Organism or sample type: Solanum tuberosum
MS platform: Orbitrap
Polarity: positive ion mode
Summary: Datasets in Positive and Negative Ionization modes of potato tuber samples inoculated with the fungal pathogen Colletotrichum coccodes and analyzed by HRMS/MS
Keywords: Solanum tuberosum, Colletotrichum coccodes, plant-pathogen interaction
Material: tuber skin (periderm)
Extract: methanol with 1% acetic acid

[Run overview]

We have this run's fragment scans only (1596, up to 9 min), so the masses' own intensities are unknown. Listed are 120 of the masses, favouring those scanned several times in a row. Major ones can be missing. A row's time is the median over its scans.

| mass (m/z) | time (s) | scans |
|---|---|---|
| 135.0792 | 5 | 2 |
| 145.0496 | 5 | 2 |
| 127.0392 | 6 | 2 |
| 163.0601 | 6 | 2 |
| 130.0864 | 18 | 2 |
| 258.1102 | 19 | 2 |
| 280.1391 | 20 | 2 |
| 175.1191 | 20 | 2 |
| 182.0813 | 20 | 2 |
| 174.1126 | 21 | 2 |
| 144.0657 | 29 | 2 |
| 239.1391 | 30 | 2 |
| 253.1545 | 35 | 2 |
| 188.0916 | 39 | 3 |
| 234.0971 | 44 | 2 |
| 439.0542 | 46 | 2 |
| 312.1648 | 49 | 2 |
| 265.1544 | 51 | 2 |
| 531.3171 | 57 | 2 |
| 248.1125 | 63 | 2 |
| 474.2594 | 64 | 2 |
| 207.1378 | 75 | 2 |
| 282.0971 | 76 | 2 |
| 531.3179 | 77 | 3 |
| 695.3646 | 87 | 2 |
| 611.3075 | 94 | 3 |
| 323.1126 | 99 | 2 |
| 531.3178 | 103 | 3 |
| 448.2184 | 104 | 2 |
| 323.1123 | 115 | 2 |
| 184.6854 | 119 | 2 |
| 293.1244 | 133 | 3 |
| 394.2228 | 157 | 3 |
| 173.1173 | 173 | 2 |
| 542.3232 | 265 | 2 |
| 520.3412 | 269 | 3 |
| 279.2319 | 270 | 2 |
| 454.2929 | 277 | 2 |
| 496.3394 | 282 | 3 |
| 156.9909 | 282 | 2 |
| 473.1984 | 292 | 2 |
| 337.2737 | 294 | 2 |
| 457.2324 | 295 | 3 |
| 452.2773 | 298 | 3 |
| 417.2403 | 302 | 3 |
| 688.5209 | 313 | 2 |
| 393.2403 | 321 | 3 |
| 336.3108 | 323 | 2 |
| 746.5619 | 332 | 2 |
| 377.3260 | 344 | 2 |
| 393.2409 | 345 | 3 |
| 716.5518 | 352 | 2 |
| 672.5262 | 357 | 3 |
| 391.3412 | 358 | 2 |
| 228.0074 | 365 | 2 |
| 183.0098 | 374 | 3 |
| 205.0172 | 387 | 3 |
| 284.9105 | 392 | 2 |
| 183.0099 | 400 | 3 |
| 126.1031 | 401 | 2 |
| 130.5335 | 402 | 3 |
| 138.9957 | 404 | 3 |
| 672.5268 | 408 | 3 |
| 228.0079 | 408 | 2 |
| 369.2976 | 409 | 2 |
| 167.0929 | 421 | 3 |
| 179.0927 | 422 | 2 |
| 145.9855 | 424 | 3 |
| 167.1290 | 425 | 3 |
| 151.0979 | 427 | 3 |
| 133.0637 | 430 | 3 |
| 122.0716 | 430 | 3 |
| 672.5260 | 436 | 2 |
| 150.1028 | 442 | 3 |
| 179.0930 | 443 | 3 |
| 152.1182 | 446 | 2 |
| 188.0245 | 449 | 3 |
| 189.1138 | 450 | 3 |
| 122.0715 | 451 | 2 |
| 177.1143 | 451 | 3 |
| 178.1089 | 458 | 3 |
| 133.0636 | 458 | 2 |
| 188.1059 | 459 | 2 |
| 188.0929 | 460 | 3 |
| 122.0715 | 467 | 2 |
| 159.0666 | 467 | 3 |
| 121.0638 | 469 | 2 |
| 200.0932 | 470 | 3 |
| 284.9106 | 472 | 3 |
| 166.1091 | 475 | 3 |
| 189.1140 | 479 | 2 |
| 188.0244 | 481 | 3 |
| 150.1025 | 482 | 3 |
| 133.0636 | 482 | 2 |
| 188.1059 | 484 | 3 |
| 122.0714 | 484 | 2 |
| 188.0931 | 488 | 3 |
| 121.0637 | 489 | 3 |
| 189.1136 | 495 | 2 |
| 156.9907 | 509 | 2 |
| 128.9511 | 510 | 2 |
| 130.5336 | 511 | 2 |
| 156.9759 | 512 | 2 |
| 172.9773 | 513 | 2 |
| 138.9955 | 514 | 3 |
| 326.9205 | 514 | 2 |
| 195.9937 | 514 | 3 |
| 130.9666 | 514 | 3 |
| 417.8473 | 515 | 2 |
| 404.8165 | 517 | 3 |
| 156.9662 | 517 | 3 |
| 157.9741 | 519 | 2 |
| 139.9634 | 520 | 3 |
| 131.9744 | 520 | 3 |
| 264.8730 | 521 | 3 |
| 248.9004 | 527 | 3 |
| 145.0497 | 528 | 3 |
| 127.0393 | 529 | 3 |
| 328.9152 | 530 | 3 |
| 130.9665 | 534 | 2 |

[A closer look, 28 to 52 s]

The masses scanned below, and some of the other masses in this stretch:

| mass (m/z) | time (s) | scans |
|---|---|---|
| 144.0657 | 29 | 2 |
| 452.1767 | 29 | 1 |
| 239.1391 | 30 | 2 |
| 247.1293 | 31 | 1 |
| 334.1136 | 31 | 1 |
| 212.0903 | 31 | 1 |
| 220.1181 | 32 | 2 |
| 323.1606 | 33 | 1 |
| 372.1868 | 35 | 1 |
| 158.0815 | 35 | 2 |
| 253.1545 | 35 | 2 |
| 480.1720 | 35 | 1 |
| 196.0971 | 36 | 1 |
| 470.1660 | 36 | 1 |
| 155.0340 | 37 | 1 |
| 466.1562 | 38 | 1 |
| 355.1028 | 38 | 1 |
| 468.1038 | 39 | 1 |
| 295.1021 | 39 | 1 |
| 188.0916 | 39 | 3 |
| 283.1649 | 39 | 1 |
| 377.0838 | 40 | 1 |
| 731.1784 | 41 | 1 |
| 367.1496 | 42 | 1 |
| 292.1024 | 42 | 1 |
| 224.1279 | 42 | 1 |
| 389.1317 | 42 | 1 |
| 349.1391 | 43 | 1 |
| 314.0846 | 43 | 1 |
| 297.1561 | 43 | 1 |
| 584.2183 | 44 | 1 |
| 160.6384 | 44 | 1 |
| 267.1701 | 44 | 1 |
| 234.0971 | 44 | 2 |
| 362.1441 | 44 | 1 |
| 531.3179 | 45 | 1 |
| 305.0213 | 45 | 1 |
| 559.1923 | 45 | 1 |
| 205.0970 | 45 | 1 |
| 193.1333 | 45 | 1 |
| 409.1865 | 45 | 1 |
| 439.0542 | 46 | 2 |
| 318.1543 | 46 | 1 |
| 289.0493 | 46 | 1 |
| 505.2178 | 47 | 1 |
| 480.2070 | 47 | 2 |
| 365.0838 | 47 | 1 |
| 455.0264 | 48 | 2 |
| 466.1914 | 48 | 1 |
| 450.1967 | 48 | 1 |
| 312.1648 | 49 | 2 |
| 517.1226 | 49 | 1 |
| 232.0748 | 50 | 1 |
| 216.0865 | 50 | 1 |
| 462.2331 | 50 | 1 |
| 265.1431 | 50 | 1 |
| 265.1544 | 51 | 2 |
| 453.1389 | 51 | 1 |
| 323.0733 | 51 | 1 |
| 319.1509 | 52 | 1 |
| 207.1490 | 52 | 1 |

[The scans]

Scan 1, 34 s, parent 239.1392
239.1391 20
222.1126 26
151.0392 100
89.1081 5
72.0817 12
C12H19N2O3+; most likely C12H18N2O3 as [M+H]+. No structure assigned.
Assigned peaks:
239.1391 C12H19N2O3+ (precursor)
222.1126 C12H16NO3+ (NH3 lost)
151.0392 C8H7O3+ (C4H12N2 lost)
89.1081 C4H13N2+
72.0817 C4H10N+
Chance of each structure for C12H18N2O3 [M+H]+:
0.21 COc1cc(C(=O)NCCCCN)ccc1O (in silico)
0.79 not listed

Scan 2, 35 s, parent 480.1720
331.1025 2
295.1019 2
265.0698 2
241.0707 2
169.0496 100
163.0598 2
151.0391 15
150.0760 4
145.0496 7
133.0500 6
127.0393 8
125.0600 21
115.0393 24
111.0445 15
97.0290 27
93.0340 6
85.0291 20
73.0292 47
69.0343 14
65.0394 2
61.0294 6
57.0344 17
C19H30NO13+; most likely C19H26O13 as [M+NH4]+. No structure assigned.
Assigned peaks:
169.0496 C8H9O4+
151.0391 C8H7O3+
150.0760 C5H12NO4+
145.0496 C6H9O4+
133.0500 C5H9O4+
127.0393 C6H7O3+
125.0600 C7H9O2+
115.0393 C5H7O3+
111.0445 C6H7O2+
97.0290 C5H5O2+
93.0340 C6H5O+
85.0291 C4H5O2+
73.0292 C3H5O2+
69.0343 C4H5O+
61.0294 C2H5O2+
57.0344 C3H5O+

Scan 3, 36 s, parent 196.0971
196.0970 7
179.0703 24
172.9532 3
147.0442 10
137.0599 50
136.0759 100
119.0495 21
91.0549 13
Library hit: Tyrosine methyl ester; C10H13NO3; [M+H]+; COC(=O)C(N)Cc1ccc(O)cc1. Compound class: Organic acids and derivatives / Carboxylic acids and derivatives.
Assigned peaks:
196.0970 C10H14NO3+ (precursor)
179.0703 C10H11O3+ (NH3 lost)
147.0442 C9H7O2+
137.0599 C8H9O2+ (C2H5NO lost)
136.0759 C8H10NO+ tyrosine immonium
119.0495 C8H7O+ (C2H7NO2 lost)
91.0549 C7H7+ benzyl/tropylium

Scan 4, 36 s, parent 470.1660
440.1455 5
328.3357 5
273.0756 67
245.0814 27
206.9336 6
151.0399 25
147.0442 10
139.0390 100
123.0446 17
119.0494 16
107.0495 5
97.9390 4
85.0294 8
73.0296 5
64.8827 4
C21H28NO11+; most likely C21H24O11 as [M+NH4]+. No structure assigned.
Assigned peaks:
273.0756 C15H13O5+
245.0814 C14H13O4+
151.0399 C8H7O3+
147.0442 C9H7O2+
139.0390 C7H7O3+
123.0446 C7H7O2+
119.0494 C8H7O+
107.0495 C7H7O+
85.0294 C4H5O2+

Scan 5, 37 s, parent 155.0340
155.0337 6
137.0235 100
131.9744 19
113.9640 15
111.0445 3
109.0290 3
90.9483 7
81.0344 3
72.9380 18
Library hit: 2,5-dihydroxybenzoic acid; C7H6O4; [M+H]+; O=C(O)c1cc(O)ccc1O. Class: Benzene and substituted derivatives.
Assigned peaks:
155.0337 C7H7O4+ (precursor)
137.0235 C7H5O3+ (H2O lost)
111.0445 C6H7O2+ (CO2 lost)
109.0290 C6H5O2+ (CH2O2 lost)
81.0344 C5H5O+ (C2H2O3 lost)

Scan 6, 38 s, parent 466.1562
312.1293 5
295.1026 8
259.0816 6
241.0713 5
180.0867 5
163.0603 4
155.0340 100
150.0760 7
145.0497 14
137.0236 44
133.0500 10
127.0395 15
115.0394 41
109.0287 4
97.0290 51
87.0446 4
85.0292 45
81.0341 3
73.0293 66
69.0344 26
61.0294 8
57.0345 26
C18H28NO13+; most likely C18H24O13 as [M+NH4]+. No structure assigned. Class: Organooxygen compounds.
Assigned peaks:
312.1293 C11H22NO9+
295.1026 C11H19O9+
259.0816 C11H15O7+
241.0713 C11H13O6+
180.0867 C6H14NO5+
155.0340 C7H7O4+
150.0760 C5H12NO4+
145.0497 C6H9O4+
137.0236 C7H5O3+
133.0500 C5H9O4+
127.0395 C6H7O3+
115.0394 C5H7O3+
97.0290 C5H5O2+
85.0292 C4H5O2+
73.0293 C3H5O2+
69.0344 C4H5O+
61.0294 C2H5O2+
57.0345 C3H5O+

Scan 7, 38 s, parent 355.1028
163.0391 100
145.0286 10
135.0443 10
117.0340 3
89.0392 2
Level 2: Chlorogenic Acid | C16H18O9 | [M+H]+ | O=C(C=Cc1ccc(O)c(O)c1)OC1CC(O)(C(=O)O)CC(O)C1O Ambiguous: Cryptochlorogenic acid (O=C(C=Cc1ccc(O)c(O)c1)OC1C(O)CC(O)(C(=O)O)CC1O) fits too. Class: Organooxygen compounds.
Assigned peaks:
163.0391 C9H7O3+
145.0286 C9H5O2+
135.0443 C8H7O2+
117.0340 C8H5O+
89.0392 C7H5+

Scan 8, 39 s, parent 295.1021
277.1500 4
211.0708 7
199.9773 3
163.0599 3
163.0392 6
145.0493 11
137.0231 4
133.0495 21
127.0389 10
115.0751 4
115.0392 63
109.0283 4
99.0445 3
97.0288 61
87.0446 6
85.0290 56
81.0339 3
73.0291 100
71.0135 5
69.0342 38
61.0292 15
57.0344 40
Composition C11H19O9+; not identified further.
Assigned peaks:
163.0392 C9H7O3+
145.0493 C6H9O4+
137.0231 C7H5O3+
133.0495 C5H9O4+
127.0389 C6H7O3+
115.0392 C5H7O3+
97.0288 C5H5O2+
87.0446 C4H7O2+
85.0290 C4H5O2+
73.0291 C3H5O2+
71.0135 C3H3O2+
69.0342 C4H5O+
61.0292 C2H5O2+
57.0344 C3H5O+
Chance of each structure for C11H20O10 [M+H-H2O]+:
0.15 Vicianose, OC1COC(OCC2OC(O)C(O)C(O)C2O)C(O)C1O
0.03 O=CC(O)C(O)C(O)COC1OC(CO)C(O)C(O)C1O
0.82 not listed

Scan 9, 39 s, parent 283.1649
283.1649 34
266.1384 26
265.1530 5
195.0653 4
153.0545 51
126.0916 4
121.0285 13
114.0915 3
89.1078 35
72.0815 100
C14H23N2O4+; most likely C14H22N2O4 as [M+H]+. No structure assigned. Class: Phenols.
Assigned peaks:
283.1649 C14H23N2O4+ (precursor)
266.1384 C14H20NO4+ (NH3 lost)
153.0545 C8H9O3+
126.0916 C7H12NO+
121.0285 C7H5O2+
89.1078 C4H13N2+
72.0815 C4H10N+

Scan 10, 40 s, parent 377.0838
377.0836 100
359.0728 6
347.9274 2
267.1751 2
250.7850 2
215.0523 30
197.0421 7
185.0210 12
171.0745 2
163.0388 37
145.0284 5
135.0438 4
Comes out with scan 7, and together they fit one molecule, C16H18O9, as [M+H]+ there and [M+Na]+ here. [M+Na]+ of Chlorogenic Acid (C16H18O9); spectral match. O=C(C=Cc1ccc(O)c(O)c1)OC1CC(O)(C(=O)O)CC(O)C1O. Belongs to Organic oxygen compounds / Organooxygen compounds.
Assigned peaks:
377.0836 C16H18NaO9+ (precursor)
359.0728 C16H16NaO8+ (H2O lost)
215.0523 C7H12NaO6+
197.0421 C7H10NaO5+
185.0210 C9H6NaO3+
163.0388 C9H7O3+ caffeoyl acylium

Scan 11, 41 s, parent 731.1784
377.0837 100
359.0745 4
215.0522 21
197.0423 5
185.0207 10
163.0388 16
Elutes with scan 7, and together they fit one molecule, C16H18O9, as [M+H]+ there and [2M+Na]+ here. So this ion is probably C32H36NaO18+.
Assigned peaks:
359.0745 C16H16NaO8+
215.0522 C7H12NaO6+
197.0423 C7H10NaO5+
185.0207 C9H6NaO3+
163.0388 C9H7O3+

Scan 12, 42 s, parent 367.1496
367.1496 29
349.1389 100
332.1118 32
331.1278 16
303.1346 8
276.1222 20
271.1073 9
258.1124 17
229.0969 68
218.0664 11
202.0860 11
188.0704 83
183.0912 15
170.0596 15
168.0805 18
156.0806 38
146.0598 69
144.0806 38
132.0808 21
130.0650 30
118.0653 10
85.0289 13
[M+H]+ of C17H22N2O7; probably 1-beta-D-Glucopyranosyl-L-tryptophan, NC(Cc1cn(C2OC(CO)C(O)C(O)C2O)c2ccccc12)C(=O)O or a near isomer.
Assigned peaks:
367.1496 C17H23N2O7+ (precursor)
349.1389 C17H21N2O6+ (H2O lost)
332.1118 C17H18NO6+ (H2O + NH3 lost)
331.1278 C17H19N2O5+ (2 H2O lost)
303.1346 C16H19N2O4+ (CH2O2 + H2O lost)
276.1222 C15H18NO4+ (C2H5NO3 lost)
271.1073 C15H15N2O3+
258.1124 C15H16NO3+
229.0969 C13H13N2O2+
218.0664 C8H12NO6+
202.0860 C12H12NO2+
188.0704 C11H10NO2+
183.0912 C12H11N2+
170.0596 C11H8NO+
168.0805 C12H10N+
156.0806 C11H10N+
146.0598 C9H8NO+
144.0806 C10H10N+
132.0808 C9H10N+
130.0650 C9H8N+
118.0653 C8H8N+
85.0289 C4H5O2+

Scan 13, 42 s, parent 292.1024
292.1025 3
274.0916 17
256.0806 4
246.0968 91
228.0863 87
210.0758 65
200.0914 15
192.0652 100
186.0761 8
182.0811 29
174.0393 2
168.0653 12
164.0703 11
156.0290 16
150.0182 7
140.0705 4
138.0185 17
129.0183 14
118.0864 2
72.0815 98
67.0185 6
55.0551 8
Composition C11H18NO8+; not identified further. Class: Carboxylic acids and derivatives.
Assigned peaks:
292.1025 C11H18NO8+ (precursor)
274.0916 C11H16NO7+ (H2O lost)
246.0968 C10H16NO6+ (CH2O2 lost)
228.0863 C10H14NO5+ (CH2O2 + H2O lost)
210.0758 C10H12NO4+
200.0914 C9H14NO4+ (C2H4O4 lost)
192.0652 C10H10NO3+
186.0761 C8H12NO4+
182.0811 C9H12NO3+
168.0653 C8H10NO3+
164.0703 C9H10NO2+
156.0290 C6H6NO4+
150.0182 C7H4NO3+
138.0185 C6H4NO3+
129.0183 C5H5O4+
72.0815 C4H10N+
67.0185 C4H3O+
55.0551 C4H7+

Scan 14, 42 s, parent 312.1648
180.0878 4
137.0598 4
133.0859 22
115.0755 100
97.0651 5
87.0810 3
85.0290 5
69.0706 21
C12H26NO8+; most likely C12H22O8 as [M+NH4]+. No structure assigned.
Assigned peaks:
133.0859 C6H13O3+
115.0755 C6H11O2+
97.0651 C6H9O+
85.0290 C4H5O2+
69.0706 C5H9+

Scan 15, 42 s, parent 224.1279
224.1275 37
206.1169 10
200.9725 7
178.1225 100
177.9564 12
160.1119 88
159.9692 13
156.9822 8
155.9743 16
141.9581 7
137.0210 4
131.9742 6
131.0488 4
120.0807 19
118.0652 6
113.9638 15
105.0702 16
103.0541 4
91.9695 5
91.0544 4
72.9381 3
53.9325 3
Level 3: C12H17NO3 | [M+H]+ | CC(O)CNC(Cc1ccccc1)C(=O)O or isomer.
Assigned peaks:
224.1275 C12H18NO3+ (precursor)
206.1169 C12H16NO2+ (H2O lost)
178.1225 C11H16NO+ (CH2O2 lost)
160.1119 C11H14N+ (CH2O2 + H2O lost)
131.0488 C9H7O+
120.0807 C8H10N+
118.0652 C8H8N+
105.0702 C8H9+
103.0541 C8H7+
91.0544 C7H7+

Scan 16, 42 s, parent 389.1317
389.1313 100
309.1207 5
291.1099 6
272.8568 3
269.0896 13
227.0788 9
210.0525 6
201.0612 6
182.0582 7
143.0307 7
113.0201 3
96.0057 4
Comes out with scan 12, and the two masses fit one molecule, C17H22N2O7, as [M+H]+ there and [M+Na]+ here. The ion is then C17H22N2NaO7+.
Assigned peaks:
389.1313 C17H22N2NaO7+ (precursor)
309.1207 C16H18N2NaO3+ (CH4O4 lost)
269.0896 C13H14N2NaO3+
227.0788 C11H12N2NaO2+
210.0525 C11H9NNaO2+
182.0582 C10H9NNaO+
96.0057 C2H3NNaO2+
Chance of each structure for C17H22N2O7 [M+Na]+:
0.20 O=CC(NC(Cc1c[nH]c2ccccc12)C(=O)O)C(O)C(O)C(O)CO (in silico)
0.07 O=C(O)C(Cc1c[nH]c2ccccc12)NCC(=O)C(O)C(O)C(O)CO
0.73 not listed

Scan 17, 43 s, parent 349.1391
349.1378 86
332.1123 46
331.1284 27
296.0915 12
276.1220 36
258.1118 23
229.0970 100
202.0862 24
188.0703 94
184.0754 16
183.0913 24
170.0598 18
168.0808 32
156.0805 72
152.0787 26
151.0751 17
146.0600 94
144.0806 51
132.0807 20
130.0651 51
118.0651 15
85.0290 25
Appears at about the same time as scan 12, and the two masses fit one molecule, C17H22N2O7, as [M+H]+ there and [M+H-H2O]+ here. So this ion is probably C17H21N2O6+.
Assigned peaks:
349.1378 C17H21N2O6+ (precursor)
332.1123 C17H18NO6+ (NH3 lost)
296.0915 C17H14NO4+ (2 H2O + NH3 lost)
276.1220 C15H18NO4+ (C2H3NO2 lost)
258.1118 C15H16NO3+ (C2H5NO3 lost)
229.0970 C13H13N2O2+
202.0862 C12H12NO2+
188.0703 C11H10NO2+
184.0754 C12H10NO+
183.0913 C12H11N2+
170.0598 C11H8NO+
168.0808 C12H10N+
156.0805 C11H10N+
146.0600 C9H8NO+
144.0806 C10H10N+
132.0807 C9H10N+
130.0651 C9H8N+
118.0651 C8H8N+
85.0290 C4H5O2+

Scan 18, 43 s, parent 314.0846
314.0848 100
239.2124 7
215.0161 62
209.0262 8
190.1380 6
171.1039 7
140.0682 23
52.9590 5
C11H17NNaO8+; most likely C11H17NO8 as [M+Na]+. No structure assigned. Class: Carboxylic acids and derivatives.
Assigned peaks:
314.0848 C11H17NNaO8+ (precursor)
215.0161 C6H8NaO7+ (C5H9NO lost)
209.0262 C4H10NaO8+
140.0682 C5H11NNaO2+
Chance of each structure for C11H17NO8 [M+Na]+:
0.23 CC(C)C(N)C(=O)OC(CC(=O)O)(CC(=O)O)C(=O)O
0.06 CC(C)C(NC(=O)C(O)(CC(=O)O)CC(=O)O)C(=O)O (in silico)
0.71 not listed

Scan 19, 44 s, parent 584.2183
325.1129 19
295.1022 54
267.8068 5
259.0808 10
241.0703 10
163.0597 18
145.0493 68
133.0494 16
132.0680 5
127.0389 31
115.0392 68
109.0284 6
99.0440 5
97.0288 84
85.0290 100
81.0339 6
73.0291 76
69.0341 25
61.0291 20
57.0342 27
C23H38NO16+; most likely C23H34O16 as [M+NH4]+. No structure assigned.
Assigned peaks:
325.1129 C12H21O10+
295.1022 C11H19O9+
259.0808 C11H15O7+
241.0703 C11H13O6+
163.0597 C6H11O5+
145.0493 C6H9O4+
133.0494 C5H9O4+
127.0389 C6H7O3+
115.0392 C5H7O3+
109.0284 C6H5O2+
99.0440 C5H7O2+
97.0288 C5H5O2+
85.0290 C4H5O2+
81.0339 C5H5O+
73.0291 C3H5O2+
69.0341 C4H5O+
61.0291 C2H5O2+
57.0342 C3H5O+

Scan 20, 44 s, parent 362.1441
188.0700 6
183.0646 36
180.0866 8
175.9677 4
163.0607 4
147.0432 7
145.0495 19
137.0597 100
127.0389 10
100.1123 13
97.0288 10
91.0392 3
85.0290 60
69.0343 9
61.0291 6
Composition C15H24NO9+; not identified further.
Assigned peaks:
188.0700 C11H10NO2+
183.0646 C9H11O4+
180.0866 C6H14NO5+
145.0495 C6H9O4+
137.0597 C8H9O2+
127.0389 C6H7O3+
97.0288 C5H5O2+
85.0290 C4H5O2+
69.0343 C4H5O+
61.0291 C2H5O2+

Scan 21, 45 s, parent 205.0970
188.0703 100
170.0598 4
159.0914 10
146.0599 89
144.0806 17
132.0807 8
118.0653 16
C11H12N2O2, seen as [M+H]+. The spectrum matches Tryptophan, NC(Cc1c[nH]c2ccccc12)C(=O)O (MSI level 2). Could also be O=C(O)CNCc1c[nH]c2ccccc12. Class: Indoles and derivatives.
Assigned peaks:
188.0703 C11H10NO2+ (NH3 lost)
170.0598 C11H8NO+ (H2O + NH3 lost)
159.0914 C10H11N2+ (CH2O2 lost)
146.0599 C9H8NO+ (C2H5NO lost)
144.0806 C10H10N+ (CH3NO2 lost)
132.0807 C9H10N+ (C2H3NO2 lost)
118.0653 C8H8N+ (C3H5NO2 lost)

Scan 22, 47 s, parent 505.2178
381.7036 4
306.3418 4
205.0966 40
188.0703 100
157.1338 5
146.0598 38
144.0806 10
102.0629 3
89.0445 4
By mass alone: 144.0806 C10H10N+. Tentative formulas, best first: C25H33N2O9+, score 0.19. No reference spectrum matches.

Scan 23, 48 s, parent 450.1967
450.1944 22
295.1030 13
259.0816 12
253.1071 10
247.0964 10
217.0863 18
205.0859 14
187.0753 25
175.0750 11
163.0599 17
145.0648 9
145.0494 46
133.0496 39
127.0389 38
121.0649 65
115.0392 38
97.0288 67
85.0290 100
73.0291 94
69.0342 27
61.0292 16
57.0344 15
Tentatively OCC1OC(OCCc2ccc(O)cc2)C(OC2OCC(O)C(O)C2O)C(O)C1O or a related isomer (C19H28O11, [M+NH4]+). Class: Organooxygen compounds.
Assigned peaks:
450.1944 C19H32NO11+ (precursor)
295.1030 C11H19O9+
259.0816 C11H15O7+
253.1071 C13H17O5+
247.0964 C14H15O4+
217.0863 C13H13O3+
205.0859 C12H13O3+
187.0753 C12H11O2+
175.0750 C11H11O2+
163.0599 C6H11O5+
145.0648 C10H9O+
145.0494 C6H9O4+
133.0496 C5H9O4+
127.0389 C6H7O3+
121.0649 C8H9O+
115.0392 C5H7O3+
97.0288 C5H5O2+
85.0290 C4H5O2+
73.0291 C3H5O2+
69.0342 C4H5O+
61.0292 C2H5O2+
57.0344 C3H5O+
Chance of each structure for C19H28O11 [M+NH4]+:
0.29 OCC1OC(OCCc2ccc(O)cc2)C(OC2OCC(O)C(O)C2O)C(O)C1O
0.09 OCCc1ccc(OC2OC(COC3OCC(O)C(O)C3O)C(O)C(O)C2O)cc1
0.08 Oc1ccc(CCOC2OC(COC3OCC(O)C(O)C3O)C(O)C(O)C2O)cc1
0.03 Darendoside A, OCC1OC(OCCc2ccc(O)cc2)C(OC2OCC(O)(CO)C2O)C(O)C1O
0.51 not listed

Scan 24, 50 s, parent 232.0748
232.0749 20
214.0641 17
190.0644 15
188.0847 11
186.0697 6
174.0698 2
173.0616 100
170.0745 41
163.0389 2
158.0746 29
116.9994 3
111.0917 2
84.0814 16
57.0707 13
Likely 2-[(5-tert-butyl-1H-1,2,4-triazol-3-yl)sulfinyl]acetic acid, CC(C)(C)c1nc(S(=O)CC(=O)O)n[nH]1 (C8H13N3O3S, [M+H]+). Class: Thioethers.
Assigned peaks:
232.0749 C8H14N3O3S+ (precursor)
214.0641 C8H12N3O2S+ (H2O lost)
190.0644 C6H12N3O2S+ (C2H2O lost)
188.0847 C7H14N3OS+ (CO2 lost)
186.0697 C7H12N3OS+ (CH2O2 lost)
170.0745 C7H12N3S+ (CH2O3 lost)
158.0746 C6H12N3S+ (C2H2O3 lost)
84.0814 C5H10N+
57.0707 C4H9+ (piece *C(C)(C)C)
Chance of each structure for C8H13N3O3S [M+H]+:
0.77 2-[(5-tert-butyl-1H-1,2,4-triazol-3-yl)sulfinyl]acetic acid, CC(C)(C)c1nc(S(=O)CC(=O)O)n[nH]1
0.23 not listed

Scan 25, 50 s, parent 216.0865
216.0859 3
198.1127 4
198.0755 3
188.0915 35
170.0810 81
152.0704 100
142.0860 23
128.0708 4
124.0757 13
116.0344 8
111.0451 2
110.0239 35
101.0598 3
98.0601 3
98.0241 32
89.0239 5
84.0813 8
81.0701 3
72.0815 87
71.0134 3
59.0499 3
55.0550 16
Tentatively CC(C)C(NC(=O)C(O)CC(=O)O)C(=O)O (C9H15NO6, [M+H-H2O]+). Class: Carboxylic acids and derivatives.
Assigned peaks:
216.0859 C9H14NO5+ (precursor)
188.0915 C8H14NO4+ (CO lost)
170.0810 C8H12NO3+ (CH2O2 lost)
152.0704 C8H10NO2+ (CH2O2 + H2O lost)
142.0860 C7H12NO2+ (C2H2O3 lost)
128.0708 C6H10NO2+ (C3H4O3 lost)
124.0757 C7H10NO+ (C2H4O4 lost)
116.0344 C4H6NO3+
110.0239 C5H4NO2+
98.0241 C4H4NO2+
89.0239 C3H5O3+
84.0813 C5H10N+
72.0815 C4H10N+
55.0550 C4H7+
Chance of each structure:
0.54 CC(C)C(NC(=O)C(O)CC(=O)O)C(=O)O as [M+H-H2O]+
0.11 CC(C)C(NC(=O)CC(O)C(=O)O)C(=O)O as [M+H-H2O]+
0.04 2-[[(Z)-3-carboxyprop-2-enoyl]amino]-3-methylbutanoic acid, CC(C)C(NC(=O)C=CC(=O)O)C(=O)O as [M+H]+
0.31 not listed

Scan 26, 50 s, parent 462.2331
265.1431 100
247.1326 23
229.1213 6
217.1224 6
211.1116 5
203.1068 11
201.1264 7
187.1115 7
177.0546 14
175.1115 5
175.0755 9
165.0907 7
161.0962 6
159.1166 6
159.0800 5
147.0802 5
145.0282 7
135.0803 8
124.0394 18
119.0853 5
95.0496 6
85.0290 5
Tentatively dihydrophaseic acid 4-O-glucoside, CC(C=CC1(O)C2(C)COC1(C)CC(OC1OC(CO)C(O)C(O)C1O)C2)=CC(=O)O or a related isomer (C21H32O10, [M+NH4]+). Class: Prenol lipids.
Assigned peaks:
265.1431 C15H21O4+
247.1326 C15H19O3+
217.1224 C14H17O2+
211.1116 C15H15O+
203.1068 C13H15O2+
187.1115 C13H15O+
177.0546 C10H9O3+
175.1115 C12H15O+
175.0755 C11H11O2+
165.0907 C10H13O2+
161.0962 C11H13O+
159.1166 C12H15+
159.0800 C11H11O+
147.0802 C10H11O+
145.0282 C9H5O2+
135.0803 C9H11O+
119.0853 C9H11+
95.0496 C6H7O+
85.0290 C4H5O2+

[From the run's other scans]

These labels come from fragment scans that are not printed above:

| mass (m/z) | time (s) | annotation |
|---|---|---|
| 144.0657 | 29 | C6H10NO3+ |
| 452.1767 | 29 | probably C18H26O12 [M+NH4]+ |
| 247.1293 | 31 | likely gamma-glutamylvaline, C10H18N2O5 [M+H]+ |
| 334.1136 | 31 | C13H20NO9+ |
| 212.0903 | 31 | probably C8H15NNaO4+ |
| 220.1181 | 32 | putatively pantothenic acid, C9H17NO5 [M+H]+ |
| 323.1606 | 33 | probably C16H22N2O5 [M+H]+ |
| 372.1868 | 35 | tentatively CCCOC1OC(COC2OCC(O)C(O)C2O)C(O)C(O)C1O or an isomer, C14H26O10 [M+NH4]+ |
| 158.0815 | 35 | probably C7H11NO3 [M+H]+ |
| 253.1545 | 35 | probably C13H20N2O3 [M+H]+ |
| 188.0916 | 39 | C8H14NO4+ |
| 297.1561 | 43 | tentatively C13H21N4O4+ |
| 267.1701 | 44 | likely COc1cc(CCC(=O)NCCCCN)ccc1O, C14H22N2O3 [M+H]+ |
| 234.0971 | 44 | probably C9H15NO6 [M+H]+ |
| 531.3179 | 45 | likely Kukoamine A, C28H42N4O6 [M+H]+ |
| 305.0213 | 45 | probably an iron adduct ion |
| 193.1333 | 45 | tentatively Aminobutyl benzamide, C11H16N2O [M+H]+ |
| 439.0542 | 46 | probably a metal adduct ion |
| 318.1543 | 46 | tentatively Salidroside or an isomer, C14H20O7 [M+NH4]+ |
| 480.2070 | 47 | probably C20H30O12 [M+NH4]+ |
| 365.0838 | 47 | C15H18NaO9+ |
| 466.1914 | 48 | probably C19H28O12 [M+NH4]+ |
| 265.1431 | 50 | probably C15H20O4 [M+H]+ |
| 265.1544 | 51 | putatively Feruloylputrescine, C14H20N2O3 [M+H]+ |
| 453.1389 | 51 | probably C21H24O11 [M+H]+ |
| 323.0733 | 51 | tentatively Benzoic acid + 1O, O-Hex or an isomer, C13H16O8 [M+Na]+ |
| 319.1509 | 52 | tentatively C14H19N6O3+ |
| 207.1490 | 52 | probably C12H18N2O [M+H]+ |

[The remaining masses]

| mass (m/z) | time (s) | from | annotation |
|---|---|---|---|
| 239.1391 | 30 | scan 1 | probably C12H18N2O3 [M+H]+ |
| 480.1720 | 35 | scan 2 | probably C19H26O13 [M+NH4]+ |
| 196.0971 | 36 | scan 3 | putatively Tyrosine methyl ester, C10H13NO3 [M+H]+ |
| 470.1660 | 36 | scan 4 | probably C21H24O11 [M+NH4]+ |
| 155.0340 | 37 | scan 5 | putatively 2,5-dihydroxybenzoic acid, C7H6O4 [M+H]+ |
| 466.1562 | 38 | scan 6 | probably C18H24O13 [M+NH4]+ |
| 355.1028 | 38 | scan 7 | putatively Chlorogenic Acid or an isomer, C16H18O9 [M+H]+ |
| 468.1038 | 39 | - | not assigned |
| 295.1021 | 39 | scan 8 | C11H19O9+ |
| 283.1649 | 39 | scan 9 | probably C14H22N2O4 [M+H]+ |
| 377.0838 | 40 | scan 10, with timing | probably [M+Na]+ of the molecule that gives 355.1028 (putatively Chlorogenic Acid or an isomer) |
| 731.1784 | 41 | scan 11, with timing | probably [2M+Na]+ of the molecule that gives 355.1028 (putatively Chlorogenic Acid or an isomer) |
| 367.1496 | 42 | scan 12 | likely 1-beta-D-Glucopyranosyl-L-tryptophan or an isomer, C17H22N2O7 [M+H]+ |
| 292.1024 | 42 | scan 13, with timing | probably [M+H]+ of the molecule that gives 314.0846 (C11H17NO8) |
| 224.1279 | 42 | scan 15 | tentatively CC(O)CNC(Cc1ccccc1)C(=O)O or an isomer, C12H17NO3 [M+H]+ |
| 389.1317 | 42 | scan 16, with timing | probably [M+Na]+ of the molecule that gives 367.1496 (likely 1-beta-D-Glucopyranosyl-L-tryptophan or an isomer) |
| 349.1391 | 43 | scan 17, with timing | probably [M+H-H2O]+ of the molecule that gives 367.1496 (likely 1-beta-D-Glucopyranosyl-L-tryptophan or an isomer) |
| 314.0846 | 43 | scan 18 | probably C11H17NO8 [M+Na]+ |
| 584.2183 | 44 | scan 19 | probably C23H34O16 [M+NH4]+ |
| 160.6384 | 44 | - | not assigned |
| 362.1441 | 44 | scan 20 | C15H24NO9+ |
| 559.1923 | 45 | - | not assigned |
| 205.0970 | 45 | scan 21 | putatively Tryptophan or an isomer, C11H12N2O2 [M+H]+ |
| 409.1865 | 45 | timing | probably [2M+H]+ of the molecule that gives 205.0970 (putatively Tryptophan or an isomer) |
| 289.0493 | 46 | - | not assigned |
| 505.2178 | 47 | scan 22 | not assigned |
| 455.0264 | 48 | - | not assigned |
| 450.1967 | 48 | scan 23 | tentatively OCC1OC(OCCc2ccc(O)cc2)C(OC2OCC(O)C(O)C2O)C(O)C1O or an isomer, C19H28O11 [M+NH4]+ |
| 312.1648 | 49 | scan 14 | probably C12H22O8 [M+NH4]+ |
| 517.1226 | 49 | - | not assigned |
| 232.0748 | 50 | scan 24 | likely 2-[(5-tert-butyl-1H-1,2,4-triazol-3-yl)sulfinyl]acetic acid, C8H13N3O3S [M+H]+ |
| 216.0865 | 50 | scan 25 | tentatively CC(C)C(NC(=O)C(O)CC(=O)O)C(=O)O, C9H15NO6 [M+H-H2O]+ |
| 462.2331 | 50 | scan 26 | tentatively dihydrophaseic acid 4-O-glucoside or an isomer, C21H32O10 [M+NH4]+ |

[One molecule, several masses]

- At 38 s, 3 masses probably come from one molecule, putatively Chlorogenic Acid or an isomer (C16H18O9): 355.1028 [M+H]+, 377.0838 [M+Na]+ and 731.1784 [2M+Na]+.
- At 42 s, 3 masses probably come from one molecule, likely 1-beta-D-Glucopyranosyl-L-tryptophan or an isomer (C17H22N2O7): 367.1496 [M+H]+, 389.1317 [M+Na]+ and 349.1391 [M+H-H2O]+.
- At 43 s, 2 masses probably come from one molecule, C11H17NO8: 314.0846 [M+Na]+ and 292.1024 [M+H]+.
- At 45 s, 2 masses probably come from one molecule, putatively Tryptophan or an isomer (C11H12N2O2): 205.0970 [M+H]+ and 409.1865 [2M+H]+.